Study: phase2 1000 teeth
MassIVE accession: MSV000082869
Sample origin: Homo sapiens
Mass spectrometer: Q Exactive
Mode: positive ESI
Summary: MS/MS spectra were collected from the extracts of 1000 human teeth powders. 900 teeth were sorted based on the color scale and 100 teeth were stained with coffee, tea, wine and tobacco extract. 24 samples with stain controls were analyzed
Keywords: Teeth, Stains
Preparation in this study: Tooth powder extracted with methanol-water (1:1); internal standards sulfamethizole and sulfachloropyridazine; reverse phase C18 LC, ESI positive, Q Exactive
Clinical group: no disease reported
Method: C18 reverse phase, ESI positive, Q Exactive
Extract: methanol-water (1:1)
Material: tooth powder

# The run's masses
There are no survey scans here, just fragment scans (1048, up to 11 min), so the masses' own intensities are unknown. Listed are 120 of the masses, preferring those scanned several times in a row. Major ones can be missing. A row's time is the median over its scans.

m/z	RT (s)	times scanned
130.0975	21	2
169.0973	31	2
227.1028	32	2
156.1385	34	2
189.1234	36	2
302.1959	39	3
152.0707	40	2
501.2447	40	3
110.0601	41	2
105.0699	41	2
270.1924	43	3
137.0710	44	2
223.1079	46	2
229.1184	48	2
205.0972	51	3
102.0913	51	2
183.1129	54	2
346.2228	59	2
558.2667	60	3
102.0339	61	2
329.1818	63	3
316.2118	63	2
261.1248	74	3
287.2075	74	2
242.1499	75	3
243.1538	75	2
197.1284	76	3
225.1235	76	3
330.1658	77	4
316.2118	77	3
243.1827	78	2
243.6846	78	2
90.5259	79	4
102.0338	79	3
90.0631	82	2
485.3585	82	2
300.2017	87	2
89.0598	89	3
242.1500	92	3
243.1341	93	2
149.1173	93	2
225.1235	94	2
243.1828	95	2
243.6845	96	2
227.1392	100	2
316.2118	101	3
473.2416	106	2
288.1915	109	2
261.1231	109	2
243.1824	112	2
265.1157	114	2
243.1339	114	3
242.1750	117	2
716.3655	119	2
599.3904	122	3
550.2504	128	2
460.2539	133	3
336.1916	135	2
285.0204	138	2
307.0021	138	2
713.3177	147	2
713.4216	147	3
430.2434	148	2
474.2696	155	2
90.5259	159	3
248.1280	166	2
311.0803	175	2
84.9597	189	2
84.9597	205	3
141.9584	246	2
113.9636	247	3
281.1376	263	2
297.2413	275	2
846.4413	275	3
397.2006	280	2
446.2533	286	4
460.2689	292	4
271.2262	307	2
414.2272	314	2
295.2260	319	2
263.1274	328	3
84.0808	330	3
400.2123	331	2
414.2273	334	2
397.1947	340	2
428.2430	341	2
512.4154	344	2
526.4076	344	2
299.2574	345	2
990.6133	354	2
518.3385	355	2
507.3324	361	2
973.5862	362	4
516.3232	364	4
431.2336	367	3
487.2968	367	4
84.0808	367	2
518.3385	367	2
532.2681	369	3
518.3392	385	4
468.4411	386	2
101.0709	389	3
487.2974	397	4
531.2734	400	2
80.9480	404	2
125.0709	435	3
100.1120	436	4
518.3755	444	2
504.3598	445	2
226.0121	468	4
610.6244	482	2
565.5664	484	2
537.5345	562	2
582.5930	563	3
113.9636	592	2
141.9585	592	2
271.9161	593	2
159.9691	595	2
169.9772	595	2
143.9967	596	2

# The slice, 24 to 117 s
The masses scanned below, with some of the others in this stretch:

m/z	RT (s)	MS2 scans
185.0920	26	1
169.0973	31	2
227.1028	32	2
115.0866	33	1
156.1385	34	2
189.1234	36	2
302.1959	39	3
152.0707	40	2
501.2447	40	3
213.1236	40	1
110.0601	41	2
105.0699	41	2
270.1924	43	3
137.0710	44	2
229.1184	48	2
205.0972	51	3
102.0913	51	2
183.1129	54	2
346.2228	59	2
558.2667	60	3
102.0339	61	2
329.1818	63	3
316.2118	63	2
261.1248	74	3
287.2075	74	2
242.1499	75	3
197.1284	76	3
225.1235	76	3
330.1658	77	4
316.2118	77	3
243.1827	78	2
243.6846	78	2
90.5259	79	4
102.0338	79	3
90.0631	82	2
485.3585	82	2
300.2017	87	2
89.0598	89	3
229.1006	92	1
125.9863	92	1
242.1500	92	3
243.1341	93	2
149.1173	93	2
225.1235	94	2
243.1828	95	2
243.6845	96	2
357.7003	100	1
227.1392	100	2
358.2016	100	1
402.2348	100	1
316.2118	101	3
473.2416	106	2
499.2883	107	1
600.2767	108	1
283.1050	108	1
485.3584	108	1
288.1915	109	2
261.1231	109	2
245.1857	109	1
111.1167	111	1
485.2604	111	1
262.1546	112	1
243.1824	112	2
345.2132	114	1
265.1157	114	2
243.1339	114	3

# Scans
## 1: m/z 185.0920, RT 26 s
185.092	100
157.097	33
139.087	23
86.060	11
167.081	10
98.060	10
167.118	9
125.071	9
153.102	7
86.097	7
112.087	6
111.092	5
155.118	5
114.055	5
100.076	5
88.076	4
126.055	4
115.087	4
The ion is C8H13N2O3+. (p = 0.99).
Peak assignments:
86.060 = C4H8NO+ (C4H5NO2 lost)
86.097 = C5H12N+ (C3HNO3 lost)
88.076 = C4H10NO+ (C4H3NO2 lost)
98.060 = C5H8NO+ (C3H5NO2 lost)
100.076 = C5H10NO+ (C3H3NO2 lost)
111.092 = C6H11N2+ (C2H2O3 lost)
114.055 = C5H8NO2+ (C3H5NO lost)
115.087 = C5H11N2O+ (C3H2O2 lost)
125.071 = C6H9N2O+ (C2H4O2 lost)
126.055 = C6H8NO2+ (C2H5NO lost)
139.087 = C7H11N2O+ (CH2O2 lost)
157.097 = C7H13N2O2+ (CO lost)
167.081 = C8H11N2O2+ (H2O lost)
185.092 = C8H13N2O3+ precursor

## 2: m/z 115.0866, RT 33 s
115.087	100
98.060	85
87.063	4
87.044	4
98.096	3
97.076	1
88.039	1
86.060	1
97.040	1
The ion is C5H11N2O+. (p = 1.00).
Peak assignments:
98.060 = C5H8NO+ (NH3 lost)
115.087 = C5H11N2O+ precursor

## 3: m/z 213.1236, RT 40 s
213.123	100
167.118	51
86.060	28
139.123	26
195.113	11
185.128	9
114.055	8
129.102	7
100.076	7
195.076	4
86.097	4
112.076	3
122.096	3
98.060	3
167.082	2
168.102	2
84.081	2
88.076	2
C10H17N2O3+; most likely C10H16N2O3 as [M+H]+. No structure assigned. (p = 0.88). Class: Carboxylic acids and derivatives.
Ranked candidates for C10H16N2O3 [M+H]+:
staphyloamide B, CC(C)C1NC(=O)C2(O)CCCN2C1=O 0.21
CC(C)C1NC(=O)C2C(O)CCN2C1=O 0.04
CC(C)C1N=C(O)C2CCC(O)N2C1=O (in silico) 0.04
other 0.71
Peak assignments:
84.081 = C5H10N+
86.060 = C4H8NO+
86.097 = C5H12N+
88.076 = C4H10NO+
98.060 = C5H8NO+
100.076 = C5H10NO+
112.076 = C6H10NO+
114.055 = C5H8NO2+ (C5H9NO lost)
122.096 = C8H12N+ (C2H5NO3 lost)
129.102 = C6H13N2O+ (C4H4O2 lost)
139.123 = C8H15N2+ (C2H2O3 lost)
167.082 = C8H11N2O2+ (C2H6O lost)
167.118 = C9H15N2O+ (CH2O2 lost)
168.102 = C9H14NO2+ (CH3NO lost)
185.128 = C9H17N2O2+ (CO lost)
195.113 = C10H15N2O2+ (H2O lost)
213.123 = C10H17N2O3+ precursor

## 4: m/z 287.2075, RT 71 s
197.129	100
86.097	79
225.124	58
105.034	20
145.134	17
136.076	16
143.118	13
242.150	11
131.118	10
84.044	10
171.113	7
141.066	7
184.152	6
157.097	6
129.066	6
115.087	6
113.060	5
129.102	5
Best formula C13H26N4O3 as [M+H]+; not identified further.
Peak assignments:
84.044 = C4H6NO+
86.097 = C5H12N+
105.034 = C7H5O+
113.060 = C6H9O2+
115.087 = C5H11N2O+
129.066 = C5H9N2O2+
129.102 = C6H13N2O+
131.118 = C6H15N2O+
136.076 = C8H10NO+
141.066 = C6H9N2O2+
143.118 = C7H15N2O+
145.134 = C7H17N2O+
157.097 = C7H13N2O2+
171.113 = C8H15N2O2+
197.129 = C10H17N2O2+ (C3H10N2O lost)
242.150 = C11H20N3O3+ (C2H7N lost)

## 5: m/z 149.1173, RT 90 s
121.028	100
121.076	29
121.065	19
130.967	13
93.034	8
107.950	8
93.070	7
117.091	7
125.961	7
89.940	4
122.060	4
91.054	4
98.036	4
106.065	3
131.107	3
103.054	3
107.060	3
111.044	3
The ion is C7H17O3+. This scan alone may not settle the call.

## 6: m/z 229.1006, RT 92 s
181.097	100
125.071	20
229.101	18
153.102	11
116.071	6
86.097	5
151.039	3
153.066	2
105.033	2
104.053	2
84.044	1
[M+H]+ of C10H16N2O2S; a weak lead is cyclo(methionylpropyl), CSCCC1NC(=O)C2CCCN2C1=O or something close to it. (p = 0.58).
Peak assignments:
86.097 = C5H12N+
116.071 = C5H10NO2+
125.071 = C6H9N2O+
153.102 = C8H13N2O+ (C2H4OS lost)
181.097 = C9H13N2O2+ (CH4S lost)
229.101 = C10H17N2O2S+ precursor

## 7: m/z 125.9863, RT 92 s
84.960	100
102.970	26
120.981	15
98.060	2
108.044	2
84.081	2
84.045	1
Probably not a sample metabolite as such: calcium adduct ion, CaC3H4NO2+. (p = 0.65)

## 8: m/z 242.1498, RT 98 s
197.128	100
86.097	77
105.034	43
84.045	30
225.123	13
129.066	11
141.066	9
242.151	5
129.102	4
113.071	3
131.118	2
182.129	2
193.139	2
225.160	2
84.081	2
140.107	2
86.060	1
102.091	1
[M+H]+ of C11H19N3O3; a weak lead is CC(C)CC1NC(=O)C(CCC(N)=O)NC1=O or something close to it. (p = 0.61). Class: Carboxylic acids and derivatives.
Peak assignments:
84.045 = C4H6NO+
86.097 = C5H12N+
105.034 = C7H5O+
129.066 = C5H9N2O2+
141.066 = C6H9N2O2+
197.128 = C10H17N2O2+ (CH3NO lost)
225.123 = C11H17N2O3+ (NH3 lost)
242.151 = C11H20N3O3+ precursor

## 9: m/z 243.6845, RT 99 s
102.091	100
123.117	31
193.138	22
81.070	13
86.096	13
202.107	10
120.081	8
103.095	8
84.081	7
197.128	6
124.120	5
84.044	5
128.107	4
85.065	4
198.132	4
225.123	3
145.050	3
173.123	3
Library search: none. No formula scored well.

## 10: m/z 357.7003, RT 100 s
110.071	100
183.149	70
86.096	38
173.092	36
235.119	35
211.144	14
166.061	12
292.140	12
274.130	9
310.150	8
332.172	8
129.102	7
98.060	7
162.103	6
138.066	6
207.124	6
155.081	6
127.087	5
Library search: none. No formula scored well. Low-mass fragments fit 86.096 C5H12N+.

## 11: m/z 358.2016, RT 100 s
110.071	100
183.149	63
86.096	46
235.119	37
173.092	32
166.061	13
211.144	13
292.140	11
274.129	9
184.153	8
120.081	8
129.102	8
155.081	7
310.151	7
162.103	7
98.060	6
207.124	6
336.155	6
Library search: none. No formula scored well. Low-mass fragments fit 129.102 C6H13N2O+, 120.081 C8H10N+, 86.096 C5H12N+.

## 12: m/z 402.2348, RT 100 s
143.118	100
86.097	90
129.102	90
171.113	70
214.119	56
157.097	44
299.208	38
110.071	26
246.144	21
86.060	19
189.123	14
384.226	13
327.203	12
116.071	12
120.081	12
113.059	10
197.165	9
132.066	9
C17H32N5O6+; most likely C17H31N5O6 as [M+H]+. No structure assigned. (p = 0.99). Class: Polypeptides.
Peak assignments:
86.060 = C4H8NO+
86.097 = C5H12N+
110.071 = C5H8N3+
113.059 = C6H9O2+
116.071 = C5H10NO2+
120.081 = C8H10N+
129.102 = C6H13N2O+
132.066 = C5H10NO3+
143.118 = C7H15N2O+
157.097 = C7H13N2O2+
171.113 = C8H15N2O2+
189.123 = C8H17N2O3+
197.165 = C11H21N2O+
214.119 = C9H16N3O3+
246.144 = C10H20N3O4+
299.208 = C14H27N4O3+
327.203 = C15H27N4O4+ (C2H5NO2 lost)
384.226 = C17H30N5O5+ (H2O lost)

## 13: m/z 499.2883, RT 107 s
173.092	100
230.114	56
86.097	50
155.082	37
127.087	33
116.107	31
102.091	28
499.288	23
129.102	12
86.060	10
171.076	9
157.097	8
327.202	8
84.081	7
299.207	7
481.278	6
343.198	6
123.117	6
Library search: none. Candidate ion formulas, none certain: C22H39N6O7+, score 0.17. Low-mass fragments fit 173.092 C7H13N2O3+, 171.076 C7H11N2O3+, 157.097 C7H13N2O2+, 123.117 C9H15+, 86.097 C5H12N+, 86.060 C4H8NO+, 84.081 C5H10N+.

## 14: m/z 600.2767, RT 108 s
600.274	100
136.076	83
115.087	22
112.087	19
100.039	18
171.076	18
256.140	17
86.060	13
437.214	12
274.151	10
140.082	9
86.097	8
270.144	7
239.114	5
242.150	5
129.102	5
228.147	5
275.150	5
C28H38N7O8+; most likely C28H37N7O8 as [M+H]+. No structure assigned. (p = 0.92).
Ranked candidates for C28H37N7O8 [M+H]+:
CC(=O)NCC(=O)NC(CCCNC(=N)N)C(=O)NC(Cc1ccc(O)cc1)C(=O)NC(Cc1ccc(O)cc1)C(=O)O (in silico) 0.17
other 0.83
Peak assignments:
86.060 = C4H8NO+
86.097 = C5H12N+
100.039 = C4H6NO2+
112.087 = C5H10N3+
115.087 = C5H11N2O+
129.102 = C6H13N2O+
136.076 = C8H10NO+
140.082 = C6H10N3O+
171.076 = C7H11N2O3+
239.114 = C10H15N4O3+
242.150 = C11H20N3O3+
270.144 = C12H20N3O4+
274.151 = C10H20N5O4+
437.214 = C19H29N6O6+
600.274 = C28H38N7O8+ precursor

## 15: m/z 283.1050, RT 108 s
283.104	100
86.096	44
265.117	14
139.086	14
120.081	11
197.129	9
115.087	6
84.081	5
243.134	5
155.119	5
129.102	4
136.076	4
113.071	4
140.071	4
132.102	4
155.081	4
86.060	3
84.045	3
[M+Na]+ of C14H16N2O3; a weak lead is cyclo(-L-Phe-D-6-Hyp), O=C1C(Cc2ccccc2)N=C(O)C2(O)CCCN12 or something close to it. (p = 0.68). Class: Carboxylic acids and derivatives. This ion alone may not settle the call.
Peak assignments:
84.045 = C4H6NO+
84.081 = C5H10N+
86.060 = C4H8NO+
86.096 = C5H12N+
113.071 = C5H9N2O+
115.087 = C5H11N2O+
120.081 = C8H10N+
129.102 = C6H13N2O+
136.076 = C8H10NO+
139.086 = C7H11N2O+
140.071 = C7H10NO2+
155.081 = C7H11N2O2+
283.104 = C14H16N2NaO3+ precursor

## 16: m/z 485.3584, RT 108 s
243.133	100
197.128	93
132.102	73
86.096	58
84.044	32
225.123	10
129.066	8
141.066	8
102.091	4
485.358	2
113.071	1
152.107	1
Best ion formula, uncertain: C26H49N2O6+. (p = 0.68). Class: Carboxylic acids and derivatives.
Peak assignments:
84.044 = C4H6NO+
86.096 = C5H12N+
129.066 = C5H9N2O2+
132.102 = C6H14NO2+
141.066 = C6H9N2O2+
197.128 = C10H17N2O2+
225.123 = C11H17N2O3+
243.133 = C11H19N2O4+
485.358 = C26H49N2O6+ precursor

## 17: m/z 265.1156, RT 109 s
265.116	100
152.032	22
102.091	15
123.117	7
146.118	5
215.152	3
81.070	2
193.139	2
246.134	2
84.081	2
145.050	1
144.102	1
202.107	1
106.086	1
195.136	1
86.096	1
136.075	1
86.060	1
C11H18N2NaO4+; most likely C11H18N2O4 as [M+Na]+. No structure assigned. (p = 0.78).
Ranked candidates for C11H18N2O4 [M+Na]+:
Pyroglutamylleucine, CC(C)CC(NC(=O)C1CCC(=O)N1)C(=O)O 0.10
CC(C)CC1NC(=O)C(CCC(=O)O)NC1=O 0.07
PyroglutamylIsoleucine, CCC(C)C(NC(=O)C1CCC(=O)N1)C(=O)O 0.05
other 0.78
Peak assignments:
81.070 = C6H9+
84.081 = C5H10N+
102.091 = C5H12NO+
123.117 = C9H15+
144.102 = C7H14NO2+
145.050 = C6H9O4+
146.118 = C7H16NO2+
152.032 = C5H7NNaO3+
202.107 = C9H16NO4+ (C2H2NNa lost)
265.116 = C11H18N2NaO4+ precursor

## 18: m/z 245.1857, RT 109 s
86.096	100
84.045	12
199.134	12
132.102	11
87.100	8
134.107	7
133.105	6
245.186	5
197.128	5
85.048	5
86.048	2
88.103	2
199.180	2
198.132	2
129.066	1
Likely Leucylleucine, CC(C)CC(N)C(=O)NC(CC(C)C)C(=O)O or a close isomer (C12H24N2O3, [M+H]+). (p = 0.82). Class: Carboxylic acids and derivatives.
Ranked candidates for C12H24N2O3 [M+H]+:
Leucylleucine, CC(C)CC(N)C(=O)NC(CC(C)C)C(=O)O 0.23
H-Leu-Ile-OH, CCC(C)C(NC(=O)C(N)CC(C)C)C(=O)O 0.11
H-Ile-Leu-OH, CCC(C)C(N)C(=O)NC(CC(C)C)C(=O)O 0.06
Isoleucylisoleucine, CCC(C)C(N)C(=O)NC(C(=O)O)C(C)CC 0.03
other 0.57
Peak assignments:
84.045 = C4H6NO+
86.096 = C5H12N+
132.102 = C6H14NO2+
197.128 = C10H17N2O2+
199.134 = C11H19O3+ (CH6N2 lost)
245.186 = C12H25N2O3+ precursor

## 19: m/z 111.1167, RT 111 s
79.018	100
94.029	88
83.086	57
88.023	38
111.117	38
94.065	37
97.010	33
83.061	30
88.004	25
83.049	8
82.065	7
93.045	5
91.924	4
The ion is C8H15+. This scan alone may not settle the call. Some main peaks are unassigned, so the spectrum may be mixed.

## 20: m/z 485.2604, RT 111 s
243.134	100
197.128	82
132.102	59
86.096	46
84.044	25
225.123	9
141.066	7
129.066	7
Appears at about the same time as scan 17, and together they fit one molecule, C11H18N2O4, as [M+Na]+ there and [2M+H]+ here. The ion is then C22H37N4O8+.
Peak assignments:
84.044 = C4H6NO+
86.096 = C5H12N+
129.066 = C5H9N2O2+
132.102 = C6H14NO2+
141.066 = C6H9N2O2+
197.128 = C10H17N2O2+
225.123 = C11H17N2O3+
243.134 = C11H19N2O4+

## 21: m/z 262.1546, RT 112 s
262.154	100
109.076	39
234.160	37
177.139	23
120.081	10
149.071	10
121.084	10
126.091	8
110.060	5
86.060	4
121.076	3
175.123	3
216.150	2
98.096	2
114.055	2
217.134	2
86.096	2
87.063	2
C14H20N3O2+; most likely C14H19N3O2 as [M+H]+. No structure assigned. (p = 0.83).
Ranked candidates for C14H19N3O2 [M+H]+:
CC(C)CC1C(=O)NCC(=O)N1Cc1ccccn1 0.06
6,6-diethyl-1-(pyridin-2-ylmethyl)piperazine-2,5-dione, CCC1(CC)C(=O)NCC(=O)N1Cc1ccccn1 0.04
6-butan-2-yl-1-(pyridin-2-ylmethyl)piperazine-2,5-dione, CCC(C)C1C(=O)NCC(=O)N1Cc1ccccn1 0.03
other 0.87
Peak assignments:
86.060 = C4H8NO+
86.096 = C5H12N+
98.096 = C6H12N+
109.076 = C6H9N2+
110.060 = C6H8NO+
114.055 = C5H8NO2+
120.081 = C8H10N+
121.076 = C7H9N2+
126.091 = C7H12NO+
149.071 = C8H9N2O+
175.123 = C11H15N2+ (C3H5NO2 lost)
177.139 = C11H17N2+ (C3H3NO2 lost)
216.150 = C13H18N3+ (CH2O2 lost)
217.134 = C13H17N2O+ (CH3NO lost)
234.160 = C13H20N3O+ (CO lost)
262.154 = C14H20N3O2+ precursor

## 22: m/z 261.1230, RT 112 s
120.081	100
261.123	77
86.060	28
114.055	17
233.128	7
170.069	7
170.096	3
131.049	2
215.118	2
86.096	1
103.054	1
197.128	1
Comes out with scan 15, and the two masses fit one molecule, C14H16N2O3, as [M+Na]+ there and [M+H]+ here. Without that clue: Formula C14H16N2O3, ion [M+H]+. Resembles cyclo(Phe-4-Hyp) (C(c1ccccc1)C1NC(=O)C2CC(O)CN2C1=O) but not peak for peak; possibly an isomer. The spectrum does not separate it from cyclo(-L-Phe-D-6-Hyp) (O=C1C(Cc2ccccc2)NC(=O)C2(O)CCCN12). Belongs to Organic acids and derivatives / Carboxylic acids and derivatives.
Peak assignments:
103.054 = C8H7+
114.055 = C5H8NO2+
120.081 = C8H10N+
131.049 = C9H7O+
215.118 = C13H15N2O+ (CH2O2 lost)
233.128 = C13H17N2O2+ (CO lost)
261.123 = C14H17N2O3+ precursor

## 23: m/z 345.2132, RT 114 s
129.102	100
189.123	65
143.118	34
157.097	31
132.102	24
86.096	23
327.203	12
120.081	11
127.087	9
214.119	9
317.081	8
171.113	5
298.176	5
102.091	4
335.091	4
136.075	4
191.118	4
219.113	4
C15H29N4O5+; most likely C15H28N4O5 as [M+H]+. No structure assigned. (p = 1.00). Class: Polypeptides.
Peak assignments:
86.096 = C5H12N+
102.091 = C5H12NO+
120.081 = C8H10N+
127.087 = C6H11N2O+
129.102 = C6H13N2O+
132.102 = C6H14NO2+
143.118 = C7H15N2O+
157.097 = C7H13N2O2+
171.113 = C8H15N2O2+
189.123 = C8H17N2O3+
214.119 = C9H16N3O3+
298.176 = C14H24N3O4+ (CH5NO lost)
327.203 = C15H27N4O4+ (H2O lost)

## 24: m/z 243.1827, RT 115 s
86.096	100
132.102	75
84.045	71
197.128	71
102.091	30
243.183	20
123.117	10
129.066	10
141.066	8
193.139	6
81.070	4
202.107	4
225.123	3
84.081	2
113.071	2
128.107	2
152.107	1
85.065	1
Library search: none. No formula scored well. Low-mass fragments fit 141.066 C6H9N2O2+, 129.066 C5H9N2O2+, 123.117 C9H15+, 86.096 C5H12N+, 84.045 C4H6NO+.

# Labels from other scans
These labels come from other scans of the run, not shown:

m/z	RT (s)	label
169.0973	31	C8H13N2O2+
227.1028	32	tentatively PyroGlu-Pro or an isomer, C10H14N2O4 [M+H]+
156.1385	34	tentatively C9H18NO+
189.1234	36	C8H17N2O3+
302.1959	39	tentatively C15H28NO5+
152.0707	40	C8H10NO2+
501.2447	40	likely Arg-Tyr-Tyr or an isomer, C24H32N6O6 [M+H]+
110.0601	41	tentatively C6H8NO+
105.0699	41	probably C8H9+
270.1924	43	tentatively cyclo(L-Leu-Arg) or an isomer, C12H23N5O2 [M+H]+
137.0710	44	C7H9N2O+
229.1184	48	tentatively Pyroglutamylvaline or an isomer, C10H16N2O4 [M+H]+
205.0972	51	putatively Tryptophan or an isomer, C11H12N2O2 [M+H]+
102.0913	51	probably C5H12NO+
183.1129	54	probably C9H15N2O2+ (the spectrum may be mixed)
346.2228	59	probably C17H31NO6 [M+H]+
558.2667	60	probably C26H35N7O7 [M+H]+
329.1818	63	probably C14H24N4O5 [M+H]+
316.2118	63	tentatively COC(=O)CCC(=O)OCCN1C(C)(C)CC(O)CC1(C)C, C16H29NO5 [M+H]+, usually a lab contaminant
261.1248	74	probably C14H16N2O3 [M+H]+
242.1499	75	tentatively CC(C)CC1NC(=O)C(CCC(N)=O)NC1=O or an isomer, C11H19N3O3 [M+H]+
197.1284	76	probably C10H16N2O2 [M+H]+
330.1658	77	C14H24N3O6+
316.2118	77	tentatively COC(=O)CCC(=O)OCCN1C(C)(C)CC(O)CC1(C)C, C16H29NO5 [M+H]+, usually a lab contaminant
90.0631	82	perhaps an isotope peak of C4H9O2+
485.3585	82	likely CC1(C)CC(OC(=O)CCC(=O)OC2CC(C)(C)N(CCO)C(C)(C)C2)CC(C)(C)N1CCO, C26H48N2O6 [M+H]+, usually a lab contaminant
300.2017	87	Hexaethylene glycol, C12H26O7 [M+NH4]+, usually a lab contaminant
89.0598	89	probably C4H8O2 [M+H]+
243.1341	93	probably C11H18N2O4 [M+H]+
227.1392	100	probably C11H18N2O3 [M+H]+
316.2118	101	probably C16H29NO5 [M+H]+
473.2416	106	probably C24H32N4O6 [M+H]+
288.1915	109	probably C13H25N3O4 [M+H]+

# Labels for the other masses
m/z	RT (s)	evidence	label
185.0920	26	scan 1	C8H13N2O3+
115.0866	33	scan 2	C5H11N2O+
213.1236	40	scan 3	probably C10H16N2O3 [M+H]+
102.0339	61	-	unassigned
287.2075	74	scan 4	probably C13H26N4O3 [M+H]+
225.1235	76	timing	probably [M+H-NH3]+ of the molecule that gives 242.1499 (tentatively CC(C)CC1NC(=O)C(CCC(N)=O)NC1=O or an isomer)
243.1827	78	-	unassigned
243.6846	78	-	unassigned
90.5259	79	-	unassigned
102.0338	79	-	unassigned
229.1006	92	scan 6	tentatively cyclo(methionylpropyl) or an isomer, C10H16N2O2S [M+H]+
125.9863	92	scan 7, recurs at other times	probably a calcium adduct ion (perhaps background, or a peak's tail)
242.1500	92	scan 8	tentatively CC(C)CC1NC(=O)C(CCC(N)=O)NC1=O or an isomer, C11H19N3O3 [M+H]+
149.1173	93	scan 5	probably C7H17O3+
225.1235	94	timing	probably [M+H-NH3]+ of the molecule that gives 242.1500 (tentatively CC(C)CC1NC(=O)C(CCC(N)=O)NC1=O or an isomer)
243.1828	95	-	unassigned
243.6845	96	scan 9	unassigned
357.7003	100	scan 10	unassigned
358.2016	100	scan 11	unassigned
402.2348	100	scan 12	probably C17H31N5O6 [M+H]+
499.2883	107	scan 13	unassigned
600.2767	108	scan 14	probably C28H37N7O8 [M+H]+
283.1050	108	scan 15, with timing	tentatively cyclo(-L-Phe-D-6-Hyp) or an isomer, C14H16N2O3 [M+Na]+, though it may just be [M+Na]+ of the molecule that gives 261.1231 (tentatively cyclo(Phe-4-Hyp) or an isomer)
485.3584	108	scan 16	tentatively C26H49N2O6+
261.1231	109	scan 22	tentatively cyclo(Phe-4-Hyp) or an isomer, C14H16N2O3 [M+H]+
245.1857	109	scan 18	likely Leucylleucine or an isomer, C12H24N2O3 [M+H]+
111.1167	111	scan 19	probably C8H15+ (the spectrum may be mixed)
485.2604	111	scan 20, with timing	probably [2M+H]+ of the molecule that gives 265.1157 (C11H18N2O4)
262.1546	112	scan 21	probably C14H19N3O2 [M+H]+
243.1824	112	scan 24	unassigned
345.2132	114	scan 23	probably C15H28N4O5 [M+H]+
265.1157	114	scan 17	probably C11H18N2O4 [M+Na]+
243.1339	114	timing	probably [M+H]+ of the molecule that gives 265.1157 (C11H18N2O4)

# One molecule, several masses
- At 75 s, 2 masses probably come from one molecule, tentatively CC(C)CC1NC(=O)C(CCC(N)=O)NC1=O or an isomer (C11H19N3O3): 242.1499 [M+H]+ and 225.1235 [M+H-NH3]+.
- At 92 s, 2 masses probably come from one molecule, tentatively CC(C)CC1NC(=O)C(CCC(N)=O)NC1=O or an isomer (C11H19N3O3): 242.1500 [M+H]+ and 225.1235 [M+H-NH3]+.
- At 114 s, 3 masses probably come from one molecule, C11H18N2O4: 265.1157 [M+Na]+, 243.1339 [M+H]+ and 485.2604 [2M+H]+.